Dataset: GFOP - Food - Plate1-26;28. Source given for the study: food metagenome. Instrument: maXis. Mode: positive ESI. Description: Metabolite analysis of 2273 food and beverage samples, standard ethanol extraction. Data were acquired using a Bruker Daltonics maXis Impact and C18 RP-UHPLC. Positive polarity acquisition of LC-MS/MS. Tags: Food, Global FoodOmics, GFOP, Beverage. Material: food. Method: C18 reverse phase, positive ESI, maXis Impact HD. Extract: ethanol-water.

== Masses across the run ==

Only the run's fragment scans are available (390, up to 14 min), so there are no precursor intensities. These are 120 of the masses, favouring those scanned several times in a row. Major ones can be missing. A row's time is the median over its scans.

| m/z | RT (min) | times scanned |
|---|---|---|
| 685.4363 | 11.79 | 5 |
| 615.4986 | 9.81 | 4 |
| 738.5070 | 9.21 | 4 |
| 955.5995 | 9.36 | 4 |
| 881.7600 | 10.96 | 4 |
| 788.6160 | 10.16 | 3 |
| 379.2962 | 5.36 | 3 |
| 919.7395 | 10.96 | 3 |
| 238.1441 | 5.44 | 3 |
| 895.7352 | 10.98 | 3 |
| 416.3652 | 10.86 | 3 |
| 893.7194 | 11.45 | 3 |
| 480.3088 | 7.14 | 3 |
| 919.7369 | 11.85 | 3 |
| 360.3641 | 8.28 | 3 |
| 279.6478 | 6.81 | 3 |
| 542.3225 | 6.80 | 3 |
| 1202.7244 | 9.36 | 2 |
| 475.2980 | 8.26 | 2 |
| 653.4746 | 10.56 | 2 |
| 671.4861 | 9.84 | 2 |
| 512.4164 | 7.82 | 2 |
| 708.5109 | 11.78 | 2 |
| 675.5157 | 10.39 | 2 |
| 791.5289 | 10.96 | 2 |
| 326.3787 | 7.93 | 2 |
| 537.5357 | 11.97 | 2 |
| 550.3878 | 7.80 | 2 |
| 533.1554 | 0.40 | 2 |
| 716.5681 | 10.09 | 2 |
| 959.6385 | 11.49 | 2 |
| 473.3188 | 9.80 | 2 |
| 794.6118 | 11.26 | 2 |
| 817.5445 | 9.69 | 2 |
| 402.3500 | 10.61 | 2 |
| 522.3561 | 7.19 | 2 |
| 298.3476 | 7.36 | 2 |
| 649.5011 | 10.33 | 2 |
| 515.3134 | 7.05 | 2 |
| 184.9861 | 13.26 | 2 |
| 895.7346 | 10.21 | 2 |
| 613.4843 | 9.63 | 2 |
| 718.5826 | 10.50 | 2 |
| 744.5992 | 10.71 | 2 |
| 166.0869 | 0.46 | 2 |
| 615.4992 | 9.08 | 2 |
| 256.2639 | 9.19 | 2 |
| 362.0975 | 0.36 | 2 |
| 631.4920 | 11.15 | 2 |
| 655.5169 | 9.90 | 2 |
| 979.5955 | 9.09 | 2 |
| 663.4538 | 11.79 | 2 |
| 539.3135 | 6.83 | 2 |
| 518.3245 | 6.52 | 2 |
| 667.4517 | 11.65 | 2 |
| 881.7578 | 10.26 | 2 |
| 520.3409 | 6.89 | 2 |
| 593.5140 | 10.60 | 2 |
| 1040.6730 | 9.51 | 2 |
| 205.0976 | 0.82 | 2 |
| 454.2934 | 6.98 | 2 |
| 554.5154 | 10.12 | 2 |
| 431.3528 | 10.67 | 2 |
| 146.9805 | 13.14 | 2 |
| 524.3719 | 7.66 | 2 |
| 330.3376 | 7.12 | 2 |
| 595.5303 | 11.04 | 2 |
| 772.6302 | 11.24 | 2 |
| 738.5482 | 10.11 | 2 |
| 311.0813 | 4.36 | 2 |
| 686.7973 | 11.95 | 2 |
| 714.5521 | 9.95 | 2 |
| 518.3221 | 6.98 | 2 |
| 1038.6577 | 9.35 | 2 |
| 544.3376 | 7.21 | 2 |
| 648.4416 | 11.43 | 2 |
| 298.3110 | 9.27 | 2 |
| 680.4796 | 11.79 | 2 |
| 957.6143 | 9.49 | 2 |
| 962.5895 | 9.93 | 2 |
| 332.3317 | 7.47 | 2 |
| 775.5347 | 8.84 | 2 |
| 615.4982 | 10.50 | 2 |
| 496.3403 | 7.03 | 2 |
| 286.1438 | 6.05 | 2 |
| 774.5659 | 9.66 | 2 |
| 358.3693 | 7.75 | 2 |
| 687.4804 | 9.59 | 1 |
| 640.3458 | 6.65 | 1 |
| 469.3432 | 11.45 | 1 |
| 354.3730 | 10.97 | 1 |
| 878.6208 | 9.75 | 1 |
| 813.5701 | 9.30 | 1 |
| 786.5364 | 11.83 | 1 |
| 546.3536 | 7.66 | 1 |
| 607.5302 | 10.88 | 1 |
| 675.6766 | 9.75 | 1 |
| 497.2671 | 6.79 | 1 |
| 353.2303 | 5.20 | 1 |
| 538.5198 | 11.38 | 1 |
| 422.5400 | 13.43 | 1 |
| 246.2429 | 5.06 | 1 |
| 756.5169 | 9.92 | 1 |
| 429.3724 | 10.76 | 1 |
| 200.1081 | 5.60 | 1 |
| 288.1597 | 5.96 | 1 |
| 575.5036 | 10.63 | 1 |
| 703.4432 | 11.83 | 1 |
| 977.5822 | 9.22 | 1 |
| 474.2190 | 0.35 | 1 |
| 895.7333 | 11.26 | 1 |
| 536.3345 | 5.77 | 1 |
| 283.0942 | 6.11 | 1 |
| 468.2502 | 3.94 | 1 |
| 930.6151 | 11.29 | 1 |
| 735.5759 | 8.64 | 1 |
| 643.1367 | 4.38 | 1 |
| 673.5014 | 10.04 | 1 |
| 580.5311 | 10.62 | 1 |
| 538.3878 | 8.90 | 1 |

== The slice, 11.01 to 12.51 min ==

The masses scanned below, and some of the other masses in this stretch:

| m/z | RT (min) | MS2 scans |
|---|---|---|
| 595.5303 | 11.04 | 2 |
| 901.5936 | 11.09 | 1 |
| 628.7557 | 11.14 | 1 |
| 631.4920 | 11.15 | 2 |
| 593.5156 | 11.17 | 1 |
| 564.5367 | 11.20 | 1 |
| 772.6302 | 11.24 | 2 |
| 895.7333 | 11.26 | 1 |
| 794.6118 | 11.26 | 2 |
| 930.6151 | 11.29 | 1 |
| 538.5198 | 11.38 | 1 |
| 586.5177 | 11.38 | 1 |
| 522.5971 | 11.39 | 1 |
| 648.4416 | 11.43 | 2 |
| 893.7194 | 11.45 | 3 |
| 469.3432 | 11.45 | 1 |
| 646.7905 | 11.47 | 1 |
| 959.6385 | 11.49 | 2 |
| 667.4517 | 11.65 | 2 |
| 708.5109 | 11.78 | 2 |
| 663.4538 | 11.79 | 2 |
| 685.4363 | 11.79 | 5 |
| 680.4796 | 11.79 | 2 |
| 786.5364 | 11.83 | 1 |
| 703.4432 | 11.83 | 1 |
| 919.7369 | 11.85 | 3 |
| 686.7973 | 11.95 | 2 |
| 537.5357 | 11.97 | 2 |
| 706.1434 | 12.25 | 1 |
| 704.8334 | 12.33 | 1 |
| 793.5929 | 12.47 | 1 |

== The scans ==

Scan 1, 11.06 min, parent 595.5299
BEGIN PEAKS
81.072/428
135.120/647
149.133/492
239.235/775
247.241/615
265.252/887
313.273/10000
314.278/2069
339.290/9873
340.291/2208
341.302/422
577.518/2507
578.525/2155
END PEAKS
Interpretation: DG 16:0_18:1, C37H70O5, [M+H]+ (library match). Belongs to diacylglycerol.
Peak formulas, by exact mass: 149.133 C11H17+; 339.290 C21H39O3+

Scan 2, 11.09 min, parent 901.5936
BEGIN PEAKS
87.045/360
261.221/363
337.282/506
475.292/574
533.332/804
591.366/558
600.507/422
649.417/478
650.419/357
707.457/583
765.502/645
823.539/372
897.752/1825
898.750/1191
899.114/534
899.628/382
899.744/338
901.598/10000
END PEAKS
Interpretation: Fragments with one fitting formula: 87.045 C4H7O2+.

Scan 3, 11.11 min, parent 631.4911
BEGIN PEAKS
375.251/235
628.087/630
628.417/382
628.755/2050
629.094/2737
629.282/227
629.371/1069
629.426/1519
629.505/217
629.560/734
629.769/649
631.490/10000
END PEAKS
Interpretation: Best ion formula, uncertain: C37H68NaO6+.

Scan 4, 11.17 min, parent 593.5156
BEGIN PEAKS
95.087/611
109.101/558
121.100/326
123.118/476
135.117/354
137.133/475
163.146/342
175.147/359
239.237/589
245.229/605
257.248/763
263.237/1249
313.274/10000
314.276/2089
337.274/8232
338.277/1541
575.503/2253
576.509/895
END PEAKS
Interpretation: Best ion formula, uncertain: C37H69O5+.

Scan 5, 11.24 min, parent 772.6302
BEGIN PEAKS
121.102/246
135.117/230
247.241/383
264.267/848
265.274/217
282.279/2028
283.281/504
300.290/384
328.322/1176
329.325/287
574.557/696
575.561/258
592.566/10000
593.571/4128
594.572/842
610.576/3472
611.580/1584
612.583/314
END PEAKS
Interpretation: Likely formula C44H85NO9 ([M+H]+, ion C44H86NO9+). Estimated probability 0.99. Class: Sphingolipids.
Peak formulas, by exact mass: 328.322 C20H42NO2+; 574.557 C38H72NO2+ loss of C6H14O7; 592.566 C38H74NO3+ loss of C6H12O6

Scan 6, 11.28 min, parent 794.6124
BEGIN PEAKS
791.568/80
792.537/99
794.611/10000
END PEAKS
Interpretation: Elutes with scan 5, and together they fit one molecule, C44H85NO9, as [M+H]+ there and [M+Na]+ here. The ion is then C44H85NNaO9+.

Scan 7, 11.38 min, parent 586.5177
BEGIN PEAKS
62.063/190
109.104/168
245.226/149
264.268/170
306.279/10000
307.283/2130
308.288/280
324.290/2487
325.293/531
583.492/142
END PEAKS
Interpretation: Ion formula C38H68NO3+; adduct and structure open.

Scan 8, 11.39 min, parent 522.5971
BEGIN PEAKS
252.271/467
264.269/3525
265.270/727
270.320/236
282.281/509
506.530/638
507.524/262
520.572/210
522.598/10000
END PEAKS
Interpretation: Ion formula C36H76N+; adduct and structure open. A better scan would help confirm this.

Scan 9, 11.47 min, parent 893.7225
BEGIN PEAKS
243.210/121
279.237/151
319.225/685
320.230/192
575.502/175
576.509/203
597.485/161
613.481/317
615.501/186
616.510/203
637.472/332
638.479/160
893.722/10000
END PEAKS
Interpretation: Best ion formula, uncertain: C55H98NaO7+.
Peak formulas, by exact mass: 319.225 C18H32NaO3+; 575.502 C35H68NaO4+; 613.481 C37H66NaO5+; 615.501 C39H67O5+; 616.510 C39H68O5+•; 893.722 C55H98NaO7+ (precursor)

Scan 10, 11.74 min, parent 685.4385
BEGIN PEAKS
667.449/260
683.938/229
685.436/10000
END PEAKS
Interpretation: Best ion formula, uncertain: C42H63NaO4P+. Another ion of the same compound would help confirm this.

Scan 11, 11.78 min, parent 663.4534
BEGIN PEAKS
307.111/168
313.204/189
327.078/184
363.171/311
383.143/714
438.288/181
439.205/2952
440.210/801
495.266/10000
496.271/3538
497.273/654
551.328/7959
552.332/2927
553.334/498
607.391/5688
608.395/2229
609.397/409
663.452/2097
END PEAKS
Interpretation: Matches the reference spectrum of Tris(2,4-di-tert-butylphenyl)phosphate. Formula C42H63O4P, ion [M+H]+, structure CC(C)(C)c1ccc(OP(=O)(Oc2ccc(C(C)(C)C)cc2C(C)(C)C)Oc2ccc(C(C)(C)C)cc2C(C)(C)C)c(C(C)(C)C)c1. Belongs to Organic acids and derivatives > Organic phosphoric acids and derivatives.
Peak formulas, by exact mass: 383.143 C22H24O4P+; 439.205 C26H32O4P+; 495.266 C30H40O4P+ loss of C12H24; 607.391 C38H56O4P+ loss of C4H8; 663.452 C42H64O4P+ (precursor)

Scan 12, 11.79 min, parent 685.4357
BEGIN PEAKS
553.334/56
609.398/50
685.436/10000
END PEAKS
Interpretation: Comes out with scan 11, and together they fit one molecule, C42H63O4P, as [M+H]+ there and [M+Na]+ here. The ion is then C42H63NaO4P+.

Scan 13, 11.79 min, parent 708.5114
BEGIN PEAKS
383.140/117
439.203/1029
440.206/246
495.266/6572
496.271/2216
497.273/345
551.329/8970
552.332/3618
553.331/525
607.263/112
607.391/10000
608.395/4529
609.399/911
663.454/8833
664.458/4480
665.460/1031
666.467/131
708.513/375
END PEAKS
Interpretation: Mass differences fit C2H7N to 663.454. Candidate ion formulas, none certain: C46H66N3O3+ 0.13.

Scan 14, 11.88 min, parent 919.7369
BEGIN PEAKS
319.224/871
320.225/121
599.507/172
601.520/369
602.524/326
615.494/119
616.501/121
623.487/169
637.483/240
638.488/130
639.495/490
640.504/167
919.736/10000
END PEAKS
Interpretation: Best ion formula, uncertain: C57H100NaO7+. This spectrum alone may not be enough to confirm it.

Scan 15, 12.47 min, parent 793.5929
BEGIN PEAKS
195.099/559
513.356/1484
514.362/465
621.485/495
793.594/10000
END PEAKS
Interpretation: Likely formula C48H82O7 ([M+Na]+, ion C48H82NaO7+). Estimated probability 0.79.
Peak formulas, by exact mass: 513.356 C30H50NaO5+; 621.485 C39H66NaO4+ loss of C9H16O3; 793.594 C48H82NaO7+ (precursor)

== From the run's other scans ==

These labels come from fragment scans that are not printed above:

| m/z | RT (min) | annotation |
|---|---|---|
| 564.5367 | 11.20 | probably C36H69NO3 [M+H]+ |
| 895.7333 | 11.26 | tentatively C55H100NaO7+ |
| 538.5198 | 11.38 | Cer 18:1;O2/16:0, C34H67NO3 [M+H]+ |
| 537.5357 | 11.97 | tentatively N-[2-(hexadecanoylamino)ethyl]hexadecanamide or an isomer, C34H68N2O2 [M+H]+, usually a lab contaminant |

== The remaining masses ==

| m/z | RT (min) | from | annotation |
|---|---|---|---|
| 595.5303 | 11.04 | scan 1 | putatively DG 16:0_18:1, C37H70O5 [M+H]+ |
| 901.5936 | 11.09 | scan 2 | unknown |
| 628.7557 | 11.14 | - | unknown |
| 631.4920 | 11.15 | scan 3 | tentatively C37H68NaO6+ |
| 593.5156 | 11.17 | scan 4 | tentatively C37H69O5+ |
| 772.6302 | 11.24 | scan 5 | probably C44H85NO9 [M+H]+ |
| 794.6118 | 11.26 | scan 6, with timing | probably [M+Na]+ of the molecule that gives 772.6302 (C44H85NO9) |
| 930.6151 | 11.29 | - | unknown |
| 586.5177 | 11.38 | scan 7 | probably C38H68NO3+ |
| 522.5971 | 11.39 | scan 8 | probably C36H76N+ |
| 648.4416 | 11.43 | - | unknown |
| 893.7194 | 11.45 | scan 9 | tentatively C55H98NaO7+ |
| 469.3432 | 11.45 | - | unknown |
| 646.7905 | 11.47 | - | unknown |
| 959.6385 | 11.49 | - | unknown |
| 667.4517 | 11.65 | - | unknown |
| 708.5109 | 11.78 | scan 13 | unknown |
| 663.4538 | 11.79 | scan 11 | putatively Tris(2,4-di-tert-butylphenyl)phosphate, C42H63O4P [M+H]+, usually a lab contaminant |
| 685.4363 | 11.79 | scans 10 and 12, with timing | probably [M+Na]+ of the molecule that gives 663.4538 (putatively Tris(2,4-di-tert-butylphenyl)phosphate), usually a lab contaminant |
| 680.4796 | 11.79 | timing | probably [M+NH4]+ of the molecule that gives 663.4538 (putatively Tris(2,4-di-tert-butylphenyl)phosphate), usually a lab contaminant |
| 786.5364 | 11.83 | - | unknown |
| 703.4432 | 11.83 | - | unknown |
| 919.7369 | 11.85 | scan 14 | tentatively C57H100NaO7+ |
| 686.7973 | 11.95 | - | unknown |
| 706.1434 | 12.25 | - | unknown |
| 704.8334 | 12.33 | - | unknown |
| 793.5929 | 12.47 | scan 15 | probably C48H82O7 [M+Na]+ |

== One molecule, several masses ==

- At 11.24 min, 2 masses probably come from one molecule, C44H85NO9: 772.6302 [M+H]+ and 794.6118 [M+Na]+.
- At 11.79 min, 3 masses probably come from one molecule, putatively Tris(2,4-di-tert-butylphenyl)phosphate (C42H63O4P), usually a lab contaminant: 663.4538 [M+H]+, 685.4363 [M+Na]+ and 680.4796 [M+NH4]+.